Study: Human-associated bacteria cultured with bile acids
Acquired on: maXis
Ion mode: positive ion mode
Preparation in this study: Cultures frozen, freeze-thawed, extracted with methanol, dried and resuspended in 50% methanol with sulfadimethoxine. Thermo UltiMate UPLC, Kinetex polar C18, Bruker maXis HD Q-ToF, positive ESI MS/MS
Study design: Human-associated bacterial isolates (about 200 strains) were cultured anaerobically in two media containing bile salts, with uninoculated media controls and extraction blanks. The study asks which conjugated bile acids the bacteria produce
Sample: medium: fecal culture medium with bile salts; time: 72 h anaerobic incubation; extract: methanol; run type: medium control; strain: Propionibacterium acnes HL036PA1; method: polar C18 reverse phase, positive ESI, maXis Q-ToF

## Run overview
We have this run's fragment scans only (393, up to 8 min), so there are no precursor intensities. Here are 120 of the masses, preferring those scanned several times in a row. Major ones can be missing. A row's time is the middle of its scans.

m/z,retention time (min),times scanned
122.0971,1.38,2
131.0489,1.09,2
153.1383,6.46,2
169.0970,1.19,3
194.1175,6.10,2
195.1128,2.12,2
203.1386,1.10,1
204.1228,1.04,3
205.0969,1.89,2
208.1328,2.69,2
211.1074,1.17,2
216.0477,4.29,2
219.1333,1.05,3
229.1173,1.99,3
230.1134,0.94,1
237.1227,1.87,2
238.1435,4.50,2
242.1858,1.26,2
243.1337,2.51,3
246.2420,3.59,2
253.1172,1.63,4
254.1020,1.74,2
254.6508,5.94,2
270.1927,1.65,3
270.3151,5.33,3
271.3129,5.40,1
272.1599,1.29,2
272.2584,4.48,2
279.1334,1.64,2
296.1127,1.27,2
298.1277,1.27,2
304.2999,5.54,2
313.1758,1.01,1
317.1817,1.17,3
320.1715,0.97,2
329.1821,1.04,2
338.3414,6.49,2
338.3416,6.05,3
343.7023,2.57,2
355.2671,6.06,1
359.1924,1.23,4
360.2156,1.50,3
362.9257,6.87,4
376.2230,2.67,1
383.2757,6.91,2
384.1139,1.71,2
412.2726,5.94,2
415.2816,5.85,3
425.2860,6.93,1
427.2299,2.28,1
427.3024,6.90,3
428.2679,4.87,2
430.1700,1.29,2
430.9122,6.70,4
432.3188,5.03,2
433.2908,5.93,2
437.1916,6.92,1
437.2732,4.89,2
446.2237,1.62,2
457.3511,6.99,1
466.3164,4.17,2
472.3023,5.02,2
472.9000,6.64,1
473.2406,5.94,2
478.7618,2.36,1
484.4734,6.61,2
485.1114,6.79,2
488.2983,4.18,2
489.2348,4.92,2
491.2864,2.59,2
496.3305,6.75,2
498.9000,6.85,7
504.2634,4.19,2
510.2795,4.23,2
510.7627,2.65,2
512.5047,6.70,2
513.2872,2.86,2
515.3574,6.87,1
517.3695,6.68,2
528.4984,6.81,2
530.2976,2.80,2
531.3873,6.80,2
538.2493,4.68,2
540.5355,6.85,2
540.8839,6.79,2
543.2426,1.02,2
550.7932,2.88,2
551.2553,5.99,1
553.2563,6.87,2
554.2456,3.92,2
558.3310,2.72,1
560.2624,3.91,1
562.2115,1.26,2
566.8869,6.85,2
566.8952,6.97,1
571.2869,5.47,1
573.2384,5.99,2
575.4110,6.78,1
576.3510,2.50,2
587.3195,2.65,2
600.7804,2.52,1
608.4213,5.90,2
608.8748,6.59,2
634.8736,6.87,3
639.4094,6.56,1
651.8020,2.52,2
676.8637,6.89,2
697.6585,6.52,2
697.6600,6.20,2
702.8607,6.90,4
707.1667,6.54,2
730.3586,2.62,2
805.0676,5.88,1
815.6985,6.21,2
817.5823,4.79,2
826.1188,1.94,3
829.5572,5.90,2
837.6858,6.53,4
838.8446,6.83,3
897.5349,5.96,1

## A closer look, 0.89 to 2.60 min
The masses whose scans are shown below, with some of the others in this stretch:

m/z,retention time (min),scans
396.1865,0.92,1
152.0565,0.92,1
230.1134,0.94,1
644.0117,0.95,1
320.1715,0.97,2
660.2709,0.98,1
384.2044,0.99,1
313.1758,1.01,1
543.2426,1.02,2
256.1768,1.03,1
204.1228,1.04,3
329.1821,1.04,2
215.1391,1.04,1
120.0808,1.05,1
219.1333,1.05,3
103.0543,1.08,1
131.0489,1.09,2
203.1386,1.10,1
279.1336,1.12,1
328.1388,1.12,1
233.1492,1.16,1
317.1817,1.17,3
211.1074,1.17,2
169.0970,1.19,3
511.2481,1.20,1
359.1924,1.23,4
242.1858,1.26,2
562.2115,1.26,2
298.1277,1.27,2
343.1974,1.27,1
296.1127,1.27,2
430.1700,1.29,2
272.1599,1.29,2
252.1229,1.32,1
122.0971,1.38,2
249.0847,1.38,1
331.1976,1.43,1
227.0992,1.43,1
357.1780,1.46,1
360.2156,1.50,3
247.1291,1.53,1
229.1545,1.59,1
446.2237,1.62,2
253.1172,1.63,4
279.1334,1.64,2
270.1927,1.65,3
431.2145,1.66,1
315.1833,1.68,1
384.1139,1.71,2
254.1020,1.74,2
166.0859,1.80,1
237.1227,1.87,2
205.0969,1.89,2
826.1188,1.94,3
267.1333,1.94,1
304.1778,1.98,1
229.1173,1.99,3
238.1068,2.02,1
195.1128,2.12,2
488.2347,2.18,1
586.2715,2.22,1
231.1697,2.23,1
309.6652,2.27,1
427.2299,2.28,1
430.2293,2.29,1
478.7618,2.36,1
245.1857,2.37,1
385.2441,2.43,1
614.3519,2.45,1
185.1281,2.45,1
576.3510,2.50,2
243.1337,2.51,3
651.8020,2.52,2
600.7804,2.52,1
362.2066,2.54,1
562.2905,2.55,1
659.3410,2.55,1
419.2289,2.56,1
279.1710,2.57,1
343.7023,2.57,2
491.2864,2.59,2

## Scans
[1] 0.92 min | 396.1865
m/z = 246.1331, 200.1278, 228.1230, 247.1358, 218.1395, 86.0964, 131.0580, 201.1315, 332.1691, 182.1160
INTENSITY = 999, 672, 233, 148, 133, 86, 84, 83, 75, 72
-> C16H30NO10+; most likely C16H29NO10 as [M+H]+. No structure assigned.
Peaks: 86.0964 C5H12N+ | 200.1278 C10H18NO3+ | 218.1395 C10H20NO4+ | 228.1230 C11H18NO4+ | 246.1331 C11H20NO5+ | 332.1691 C15H26NO7+ loss of CH2O2 + H2O

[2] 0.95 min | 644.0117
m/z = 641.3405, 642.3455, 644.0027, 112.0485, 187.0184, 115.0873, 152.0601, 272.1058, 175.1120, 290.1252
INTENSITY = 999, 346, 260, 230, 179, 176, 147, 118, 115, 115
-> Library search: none. No confident formula. Small ions: 115.0873 C5H11N2O+.

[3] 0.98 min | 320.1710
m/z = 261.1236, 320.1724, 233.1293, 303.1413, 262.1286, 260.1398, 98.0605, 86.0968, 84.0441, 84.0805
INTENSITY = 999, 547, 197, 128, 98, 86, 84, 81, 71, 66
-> Tentatively N=C(N)NCCCC1NC(=O)C(Cc2ccc(O)cc2)NC1=O or a related isomer (C15H21N5O3, [M+H]+).
Peaks: 84.0441 C4H6NO+ | 84.0805 C5H10N+ | 86.0968 C5H12N+ | 98.0605 C5H8NO+ | 233.1293 C13H17N2O2+ loss of C2H5N3O | 260.1398 C14H18N3O2+ loss of CH4N2O | 261.1236 C14H17N2O3+ loss of CH5N3 | 320.1724 C15H22N5O3+ precursor

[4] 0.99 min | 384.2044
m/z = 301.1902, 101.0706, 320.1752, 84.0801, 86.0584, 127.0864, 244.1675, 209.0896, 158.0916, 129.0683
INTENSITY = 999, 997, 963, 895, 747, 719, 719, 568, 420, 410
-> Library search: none. Tentative formulas, best first: C20H26N5O3+, score 0.22. Small ions: 158.0916 C6H12N3O2+, 101.0706 C4H9N2O+, 84.0801 C5H10N+. Often a marker: 84.0801 (lysine or pipecolate immonium); isomers are possible.

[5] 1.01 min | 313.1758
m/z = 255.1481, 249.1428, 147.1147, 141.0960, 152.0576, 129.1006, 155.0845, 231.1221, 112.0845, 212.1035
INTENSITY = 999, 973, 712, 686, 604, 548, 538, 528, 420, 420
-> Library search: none. No confident formula.

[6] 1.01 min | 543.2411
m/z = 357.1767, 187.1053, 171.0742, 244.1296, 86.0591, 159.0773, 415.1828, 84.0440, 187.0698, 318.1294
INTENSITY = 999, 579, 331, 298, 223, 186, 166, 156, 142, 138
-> C22H35N6O10+; most likely C22H34N6O10 as [M+H]+. No structure assigned. This scan alone may not settle the call.
Peaks: 84.0440 C4H6NO+ | 86.0591 C4H8NO+ | 159.0773 C6H11N2O3+ | 171.0742 C5H9N5O2+• | 187.0698 C5H9N5O3+• | 244.1296 C10H18N3O4+ | 318.1294 C12H20N3O7+ | 415.1828 C17H27N4O8+

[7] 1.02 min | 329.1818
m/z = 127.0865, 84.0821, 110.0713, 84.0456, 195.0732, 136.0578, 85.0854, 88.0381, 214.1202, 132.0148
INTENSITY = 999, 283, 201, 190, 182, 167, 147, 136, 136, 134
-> Tentative composition C14H25N4O5+.
Peaks: 110.0713 C5H8N3+ | 127.0865 C6H11N2O+ | 195.0732 C4H11N4O5+

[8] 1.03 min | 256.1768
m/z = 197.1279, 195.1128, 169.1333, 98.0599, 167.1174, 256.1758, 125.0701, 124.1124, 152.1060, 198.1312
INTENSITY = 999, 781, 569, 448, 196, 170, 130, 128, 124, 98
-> Tentative composition C11H22N5O2+. Likely class: Carboxylic acids and derivatives.
Structure candidates for C11H21N5O2 [M+H]+, most likely first: CC(C)C1NC(=O)C(CCCNC(=N)N)NC1=O (in silico) 0.16 | none of these 0.84
Peaks: 98.0599 C5H8NO+ | 124.1124 C8H14N+ | 125.0701 C6H9N2O+ | 167.1174 C9H15N2O+ loss of C2H7N3O | 169.1333 C9H17N2O+ loss of C2H5N3O | 195.1128 C10H15N2O2+ loss of CH7N3 | 197.1279 C10H17N2O2+ loss of CH5N3 | 256.1758 C11H22N5O2+ precursor

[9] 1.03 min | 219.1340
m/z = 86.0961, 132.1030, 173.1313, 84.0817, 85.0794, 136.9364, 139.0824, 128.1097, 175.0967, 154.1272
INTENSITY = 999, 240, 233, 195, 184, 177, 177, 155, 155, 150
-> C9H19N2O4+; most likely C9H18N2O4 as [M+H]+. No structure assigned.

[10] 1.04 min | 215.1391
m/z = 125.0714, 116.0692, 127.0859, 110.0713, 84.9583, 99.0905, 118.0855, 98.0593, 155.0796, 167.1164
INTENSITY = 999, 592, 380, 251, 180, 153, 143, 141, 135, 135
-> C10H19N2O3+; most likely C10H18N2O3 as [M+H]+. No structure assigned.
Peaks: 98.0593 C5H8NO+ | 118.0855 C5H12NO2+ loss of C5H7NO | 125.0714 C6H9N2O+ loss of C4H10O2 | 127.0859 C6H11N2O+ loss of C4H8O2

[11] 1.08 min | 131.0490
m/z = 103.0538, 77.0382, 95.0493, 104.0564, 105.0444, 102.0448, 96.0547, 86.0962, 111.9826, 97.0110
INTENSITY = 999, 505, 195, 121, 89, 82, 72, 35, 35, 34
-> The ion is C9H7O+. This scan alone may not settle the call.
Peaks: 77.0382 C6H5+ loss of C3H2O | 103.0538 C8H7+ loss of CO

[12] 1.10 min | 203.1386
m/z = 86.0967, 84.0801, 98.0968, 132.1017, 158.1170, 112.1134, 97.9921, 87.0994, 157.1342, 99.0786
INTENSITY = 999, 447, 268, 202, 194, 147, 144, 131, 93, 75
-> C9H19N2O3+; most likely C9H18N2O3 as [M+H]+. No structure assigned. Likely class: Carboxylic acids and derivatives.
Peaks: 84.0801 C5H10N+ | 86.0967 C5H12N+ | 98.0968 C6H12N+ | 132.1017 C6H14NO2+ loss of C3H5NO | 157.1342 C8H17N2O+ loss of CH2O2 | 158.1170 C8H16NO2+ loss of CH3NO

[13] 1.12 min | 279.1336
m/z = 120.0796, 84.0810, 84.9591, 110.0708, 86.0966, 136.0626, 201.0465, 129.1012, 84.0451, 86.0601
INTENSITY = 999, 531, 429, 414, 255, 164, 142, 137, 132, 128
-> The ion is C14H19N2O4+. This scan alone may not settle the call.

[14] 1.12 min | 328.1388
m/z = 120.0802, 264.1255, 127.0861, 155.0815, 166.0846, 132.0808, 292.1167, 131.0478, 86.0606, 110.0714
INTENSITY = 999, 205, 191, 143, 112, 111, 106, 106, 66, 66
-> C15H22NO7+; most likely C15H21NO7 as [M+H]+. No structure assigned. This scan alone may not settle the call.
Peaks: 86.0606 C4H8NO+ | 120.0802 C8H10N+ | 132.0808 C9H10N+ | 292.1167 C15H18NO5+ loss of 2 H2O

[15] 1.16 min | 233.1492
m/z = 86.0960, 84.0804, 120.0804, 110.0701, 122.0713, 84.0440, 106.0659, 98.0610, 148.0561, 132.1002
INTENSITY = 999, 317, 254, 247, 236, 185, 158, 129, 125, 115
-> C10H21N2O4+; most likely C10H20N2O4 as [M+H]+. No structure assigned.
Peaks: 84.0440 C4H6NO+ | 84.0804 C5H10N+ | 86.0960 C5H12N+ | 98.0610 C5H8NO+ | 106.0659 C7H8N+ | 120.0804 C8H10N+

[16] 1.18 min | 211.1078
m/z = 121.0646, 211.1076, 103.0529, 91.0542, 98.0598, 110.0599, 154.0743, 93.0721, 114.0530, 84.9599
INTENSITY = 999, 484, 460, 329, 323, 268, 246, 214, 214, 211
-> C10H15N2O3+; most likely C10H14N2O3 as [M+H]+. No structure assigned.

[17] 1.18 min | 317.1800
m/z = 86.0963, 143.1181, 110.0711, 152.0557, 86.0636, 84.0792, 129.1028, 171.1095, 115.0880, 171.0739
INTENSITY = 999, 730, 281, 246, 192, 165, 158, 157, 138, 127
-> Tentative composition C13H25N4O5+. This scan alone may not settle the call.
Structure candidates for C13H24N4O5 [M+H]+, most likely first: Gly-Leu-Gln, CC(C)CC(NC(=O)CN)C(=O)NC(CCC(N)=O)C(=O)O 0.09 | Gly-Ile-Gln, CCC(C)C(NC(=O)CN)C(=O)NC(CCC(N)=O)C(=O)O 0.06 | none of these 0.85
Peaks: 86.0963 C5H12N+ | 110.0711 C5H8N3+ | 129.1028 C6H13N2O+ | 143.1181 C7H15N2O+ | 152.0557 C4H10NO5+

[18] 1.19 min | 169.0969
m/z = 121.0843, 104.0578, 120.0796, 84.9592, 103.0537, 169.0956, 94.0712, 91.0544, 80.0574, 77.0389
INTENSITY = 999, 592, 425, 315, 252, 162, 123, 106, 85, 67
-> Tentative composition C8H13N2O2+.

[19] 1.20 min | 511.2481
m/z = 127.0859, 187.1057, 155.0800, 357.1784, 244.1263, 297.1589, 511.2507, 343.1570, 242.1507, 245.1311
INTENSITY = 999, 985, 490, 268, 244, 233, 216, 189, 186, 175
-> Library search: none. No confident formula.

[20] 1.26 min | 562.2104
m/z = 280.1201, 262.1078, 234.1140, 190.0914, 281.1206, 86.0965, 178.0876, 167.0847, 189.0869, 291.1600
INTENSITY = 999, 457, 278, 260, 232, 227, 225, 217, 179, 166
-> Tentative composition C24H36NO14+. This scan alone may not settle the call.

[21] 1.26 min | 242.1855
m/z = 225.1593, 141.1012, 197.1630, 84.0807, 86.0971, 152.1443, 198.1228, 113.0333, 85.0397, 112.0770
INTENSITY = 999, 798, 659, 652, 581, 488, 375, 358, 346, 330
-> The ion is C12H24N3O2+. This scan alone may not settle the call.
Structure candidates for C12H23N3O2 [M+H]+, most likely first: 3-(4-aminobutyl)-6-(2-methylpropyl)piperazine-2,5-dione, CC(C)CC1NC(=O)C(CCCCN)NC1=O 0.12 | none of these 0.88
Peaks: 84.0807 C5H10N+ | 85.0397 C3H5N2O+ | 86.0971 C5H12N+ | 141.1012 C7H13N2O+ | 152.1443 C10H18N+ loss of C2H6N2O2 | 198.1228 C9H16N3O2+ loss of C3H8 | 225.1593 C12H21N2O2+ loss of NH3

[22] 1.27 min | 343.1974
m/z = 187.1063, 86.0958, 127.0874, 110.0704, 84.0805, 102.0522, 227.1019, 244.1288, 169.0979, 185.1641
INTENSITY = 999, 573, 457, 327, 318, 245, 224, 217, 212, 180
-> Tentative composition C15H27N4O5+. This scan alone may not settle the call.
Peaks: 84.0805 C5H10N+ | 86.0958 C5H12N+ | 110.0704 C5H8N3+ | 127.0874 C6H11N2O+ | 169.0979 C8H13N2O2+ | 185.1641 C10H21N2O+ | 227.1019 C10H15N2O4+ | 244.1288 C10H18N3O4+ loss of C5H9NO

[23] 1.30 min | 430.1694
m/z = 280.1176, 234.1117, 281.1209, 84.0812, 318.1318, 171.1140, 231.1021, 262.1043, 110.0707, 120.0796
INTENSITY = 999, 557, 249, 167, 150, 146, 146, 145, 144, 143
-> C19H28NO10+; most likely C19H27NO10 as [M+H]+. No structure assigned. This scan alone may not settle the call.
Peaks: 84.0812 C5H10N+ | 231.1021 C14H15O3+ | 234.1117 C13H16NO3+ | 280.1176 C14H18NO5+ | 318.1318 C17H20NO5+

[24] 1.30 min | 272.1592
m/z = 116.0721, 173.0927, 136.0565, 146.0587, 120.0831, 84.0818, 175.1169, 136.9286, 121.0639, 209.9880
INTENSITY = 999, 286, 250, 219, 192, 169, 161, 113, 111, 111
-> Tentative composition C12H22N3O4+. This scan alone may not settle the call.

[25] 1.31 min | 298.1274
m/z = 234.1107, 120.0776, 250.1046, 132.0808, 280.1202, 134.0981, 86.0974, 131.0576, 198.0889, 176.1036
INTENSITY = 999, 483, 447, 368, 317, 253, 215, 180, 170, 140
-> The ion is C14H20NO6+. This scan alone may not settle the call.
Peaks: 86.0974 C5H12N+ | 132.0808 C9H10N+ | 198.0889 C10H14O4+•

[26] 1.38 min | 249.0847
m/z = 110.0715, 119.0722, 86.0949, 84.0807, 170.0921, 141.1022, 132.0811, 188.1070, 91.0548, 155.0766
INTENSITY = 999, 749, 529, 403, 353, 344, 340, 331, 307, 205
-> Tentative composition C10H14N2NaO4+. This scan alone may not settle the call.

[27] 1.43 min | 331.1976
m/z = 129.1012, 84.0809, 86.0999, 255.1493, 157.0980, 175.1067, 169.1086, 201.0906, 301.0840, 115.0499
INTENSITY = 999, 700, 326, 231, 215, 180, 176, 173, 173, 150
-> The ion is C14H27N4O5+. This scan alone may not settle the call.

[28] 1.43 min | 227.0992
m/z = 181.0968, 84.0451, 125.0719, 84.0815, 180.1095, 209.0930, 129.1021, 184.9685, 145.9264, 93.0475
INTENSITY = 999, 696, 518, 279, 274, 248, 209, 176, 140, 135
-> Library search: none. No confident formula. Small ions: 84.0815 C5H10N+, 84.0451 C4H6NO+. Often a marker: 84.0815 (lysine or pipecolate immonium), 84.0451 (glutamate or glutamine fragment); isomers are possible.

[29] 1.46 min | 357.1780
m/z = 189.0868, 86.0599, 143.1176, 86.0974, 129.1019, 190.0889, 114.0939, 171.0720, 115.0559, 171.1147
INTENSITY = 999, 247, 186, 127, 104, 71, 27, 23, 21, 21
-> Tentative composition C18H26N2NaO4+.
Peaks: 86.0599 C4H8NO+ | 129.1019 C6H13N2O+ | 143.1176 C7H15N2O+ | 189.0868 C7H13N2O4+

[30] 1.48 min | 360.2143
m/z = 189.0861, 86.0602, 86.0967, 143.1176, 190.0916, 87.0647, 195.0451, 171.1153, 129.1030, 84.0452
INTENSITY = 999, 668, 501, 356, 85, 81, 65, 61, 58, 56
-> C16H30N3O6+; most likely C16H29N3O6 as [M+H]+. No structure assigned. This scan alone may not settle the call.
Structure candidates for C16H29N3O6 [M+H]+, most likely first: Leu-Val-Glu, CC(C)CC(N)C(=O)NC(C(=O)NC(CCC(=O)O)C(=O)O)C(C)C 0.05 | Ile-Val-Glu, CCC(C)C(N)C(=O)NC(C(=O)NC(CCC(=O)O)C(=O)O)C(C)C 0.05 | Val-Leu-Glu, CC(C)CC(NC(=O)C(N)C(C)C)C(=O)NC(CCC(=O)O)C(=O)O 0.03 | none of these 0.87
Peaks: 84.0452 C4H6NO+ | 86.0602 C4H8NO+ | 86.0967 C5H12N+ | 129.1030 C6H13N2O+ | 143.1176 C7H15N2O+ | 189.0861 C7H13N2O4+ | 195.0451 C13H7O2+

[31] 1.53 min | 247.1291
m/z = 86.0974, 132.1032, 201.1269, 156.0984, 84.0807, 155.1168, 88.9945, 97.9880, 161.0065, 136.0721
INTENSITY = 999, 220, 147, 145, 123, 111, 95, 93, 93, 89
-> Tentative composition C10H19N2O5+.

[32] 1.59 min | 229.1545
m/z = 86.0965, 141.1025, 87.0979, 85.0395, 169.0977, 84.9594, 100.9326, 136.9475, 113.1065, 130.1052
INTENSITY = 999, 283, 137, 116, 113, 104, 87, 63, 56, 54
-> C11H21N2O3+; most likely C11H20N2O3 as [M+H]+. No structure assigned. Likely class: Carboxylic acids and derivatives.
Peaks: 85.0395 C3H5N2O+ | 86.0965 C5H12N+ | 113.1065 C6H13N2+ | 141.1025 C7H13N2O+ loss of C4H8O2 | 169.0977 C8H13N2O2+ loss of C3H8O

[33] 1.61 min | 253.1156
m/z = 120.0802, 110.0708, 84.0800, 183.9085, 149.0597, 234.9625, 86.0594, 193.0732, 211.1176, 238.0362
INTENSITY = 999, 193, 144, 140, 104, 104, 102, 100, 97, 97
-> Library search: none. No confident formula. Small ions: 110.0708 C5H8N3+, 86.0594 C4H8NO+, 84.0800 C5H10N+. Often a marker: 110.0708 (histidine immonium); isomers are possible.

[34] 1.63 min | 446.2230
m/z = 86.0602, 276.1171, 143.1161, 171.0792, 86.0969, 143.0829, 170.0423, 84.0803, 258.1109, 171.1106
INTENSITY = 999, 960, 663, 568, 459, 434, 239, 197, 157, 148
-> C18H32N5O8+; most likely C18H31N5O8 as [M+H]+. No structure assigned. This scan alone may not settle the call.
Peaks: 84.0803 C5H10N+ | 86.0602 C4H8NO+ | 86.0969 C5H12N+ | 171.0792 C10H9N3+• | 258.1109 C15H16NO3+

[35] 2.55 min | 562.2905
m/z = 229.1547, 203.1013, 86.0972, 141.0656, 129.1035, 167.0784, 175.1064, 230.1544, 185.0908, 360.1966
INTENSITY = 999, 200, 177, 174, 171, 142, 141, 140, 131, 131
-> C24H44N5O8S+; most likely C24H43N5O8S as [M+H]+. No structure assigned. This scan alone may not settle the call.
Peaks: 86.0972 C5H12N+ | 141.0656 C6H9N2O2+ | 185.0908 C6H11N5O2+• | 229.1547 C11H21N2O3+ | 230.1544 C15H20NO+

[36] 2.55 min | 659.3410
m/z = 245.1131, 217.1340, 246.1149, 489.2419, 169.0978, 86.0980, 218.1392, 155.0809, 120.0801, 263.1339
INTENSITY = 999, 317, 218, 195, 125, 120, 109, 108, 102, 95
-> Tentative composition C32H47N6O9+.
Structure candidates for C32H46N6O9 [M+H]+, most likely first: CC(NC(=O)C(N)C(C)C)C(=O)N1CCCC1C(=O)NC(Cc1ccccc1)C(=O)N1CCCC1C(=O)NC(CCC(=O)O)C(=O)O 0.37 | none of these 0.63
Peaks: 120.0801 C8H10N+ | 155.0809 C7H11N2O2+ | 169.0978 C8H13N2O2+ | 217.1340 C13H17N2O+ | 263.1339 C9H19N4O5+ | 489.2419 C20H35N5O9+•

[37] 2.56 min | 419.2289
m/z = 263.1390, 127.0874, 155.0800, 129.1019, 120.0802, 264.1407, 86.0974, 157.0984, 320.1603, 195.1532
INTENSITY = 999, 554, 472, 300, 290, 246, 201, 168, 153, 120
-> C21H31N4O5+; most likely C21H30N4O5 as [M+H]+. No structure assigned.
Structure candidates for C21H30N4O5 [M+H]+, most likely first: CCC(C)C(NC(N)=O)C(=O)NC(Cc1ccccc1)C(=O)N1CCCC1C(=O)O (in silico) 0.05 | CC(C)C(N)C(=O)NCC(=O)N1CCCC1C(=O)NC(Cc1ccccc1)C(=O)O (in silico) 0.03 | CN(C)C(CCC(N)=O)C(=O)N1CCCC1C(=O)NC(Cc1ccccc1)C(=O)O (in silico) 0.03 | none of these 0.89
Peaks: 86.0974 C5H12N+ | 120.0802 C8H10N+ | 127.0874 C6H11N2O+ | 129.1019 C6H13N2O+ | 263.1390 C14H19N2O3+ | 320.1603 C16H22N3O4+ loss of C5H9NO

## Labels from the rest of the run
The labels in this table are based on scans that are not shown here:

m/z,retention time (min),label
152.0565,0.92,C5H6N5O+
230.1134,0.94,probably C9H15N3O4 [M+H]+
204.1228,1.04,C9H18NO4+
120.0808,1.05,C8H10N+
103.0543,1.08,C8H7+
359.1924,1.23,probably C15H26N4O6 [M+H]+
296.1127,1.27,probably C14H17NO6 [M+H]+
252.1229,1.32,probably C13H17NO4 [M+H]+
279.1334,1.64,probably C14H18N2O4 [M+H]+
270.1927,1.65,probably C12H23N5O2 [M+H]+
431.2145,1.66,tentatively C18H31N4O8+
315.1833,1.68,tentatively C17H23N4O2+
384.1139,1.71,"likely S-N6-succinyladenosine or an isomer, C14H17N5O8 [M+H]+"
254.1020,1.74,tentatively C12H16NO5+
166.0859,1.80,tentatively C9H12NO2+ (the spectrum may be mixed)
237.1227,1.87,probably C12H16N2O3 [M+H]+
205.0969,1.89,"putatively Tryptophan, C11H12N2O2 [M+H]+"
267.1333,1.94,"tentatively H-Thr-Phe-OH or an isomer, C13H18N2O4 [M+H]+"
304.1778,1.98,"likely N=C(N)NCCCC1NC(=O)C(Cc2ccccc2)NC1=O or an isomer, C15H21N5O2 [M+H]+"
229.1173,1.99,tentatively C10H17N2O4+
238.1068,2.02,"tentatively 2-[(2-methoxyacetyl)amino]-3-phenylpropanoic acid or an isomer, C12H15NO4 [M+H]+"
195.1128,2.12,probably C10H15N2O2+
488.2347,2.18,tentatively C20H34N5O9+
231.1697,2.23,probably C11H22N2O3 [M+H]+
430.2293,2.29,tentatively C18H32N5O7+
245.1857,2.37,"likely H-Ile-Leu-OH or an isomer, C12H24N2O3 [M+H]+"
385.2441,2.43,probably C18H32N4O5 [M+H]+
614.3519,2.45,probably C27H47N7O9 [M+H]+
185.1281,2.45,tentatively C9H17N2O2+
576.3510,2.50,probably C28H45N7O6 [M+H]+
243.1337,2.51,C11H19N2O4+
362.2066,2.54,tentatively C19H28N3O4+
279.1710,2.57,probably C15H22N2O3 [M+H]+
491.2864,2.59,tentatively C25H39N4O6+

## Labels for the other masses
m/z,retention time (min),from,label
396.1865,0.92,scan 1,probably C16H29NO10 [M+H]+
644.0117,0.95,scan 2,unlabelled
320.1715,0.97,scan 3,"tentatively N=C(N)NCCCC1NC(=O)C(Cc2ccc(O)cc2)NC1=O or an isomer, C15H21N5O3 [M+H]+"
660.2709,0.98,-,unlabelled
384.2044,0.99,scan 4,unlabelled
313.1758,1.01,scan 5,unlabelled
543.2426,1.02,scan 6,probably C22H34N6O10 [M+H]+
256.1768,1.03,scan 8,tentatively C11H22N5O2+
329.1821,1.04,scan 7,tentatively C14H25N4O5+
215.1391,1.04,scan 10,probably C10H18N2O3 [M+H]+
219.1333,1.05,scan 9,probably C9H18N2O4 [M+H]+
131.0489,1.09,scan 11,probably C9H7O+
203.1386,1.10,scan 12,probably C9H18N2O3 [M+H]+
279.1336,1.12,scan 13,probably C14H19N2O4+
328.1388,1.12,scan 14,probably C15H21NO7 [M+H]+
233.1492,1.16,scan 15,probably C10H20N2O4 [M+H]+
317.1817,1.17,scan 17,tentatively C13H25N4O5+
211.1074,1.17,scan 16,probably C10H14N2O3 [M+H]+
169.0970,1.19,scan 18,tentatively C8H13N2O2+
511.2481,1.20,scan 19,unlabelled
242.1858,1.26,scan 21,probably C12H24N3O2+
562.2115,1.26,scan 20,tentatively C24H36NO14+
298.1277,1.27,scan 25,probably C14H20NO6+
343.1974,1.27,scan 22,tentatively C15H27N4O5+
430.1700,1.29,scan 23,probably C19H27NO10 [M+H]+
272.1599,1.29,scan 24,tentatively C12H22N3O4+
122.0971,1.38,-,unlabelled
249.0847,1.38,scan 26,tentatively C10H14N2NaO4+
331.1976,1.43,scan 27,probably C14H27N4O5+
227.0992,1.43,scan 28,unlabelled
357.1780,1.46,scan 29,tentatively C18H26N2NaO4+
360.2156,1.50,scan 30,probably C16H29N3O6 [M+H]+
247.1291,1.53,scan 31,tentatively C10H19N2O5+
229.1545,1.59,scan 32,probably C11H20N2O3 [M+H]+
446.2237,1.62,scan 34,probably C18H31N5O8 [M+H]+
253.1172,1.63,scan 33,unlabelled
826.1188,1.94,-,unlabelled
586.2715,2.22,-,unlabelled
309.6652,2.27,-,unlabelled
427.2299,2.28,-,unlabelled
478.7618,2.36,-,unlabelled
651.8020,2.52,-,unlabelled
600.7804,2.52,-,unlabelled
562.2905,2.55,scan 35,probably C24H43N5O8S [M+H]+
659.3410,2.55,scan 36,tentatively C32H47N6O9+
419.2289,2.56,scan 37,probably C21H30N4O5 [M+H]+
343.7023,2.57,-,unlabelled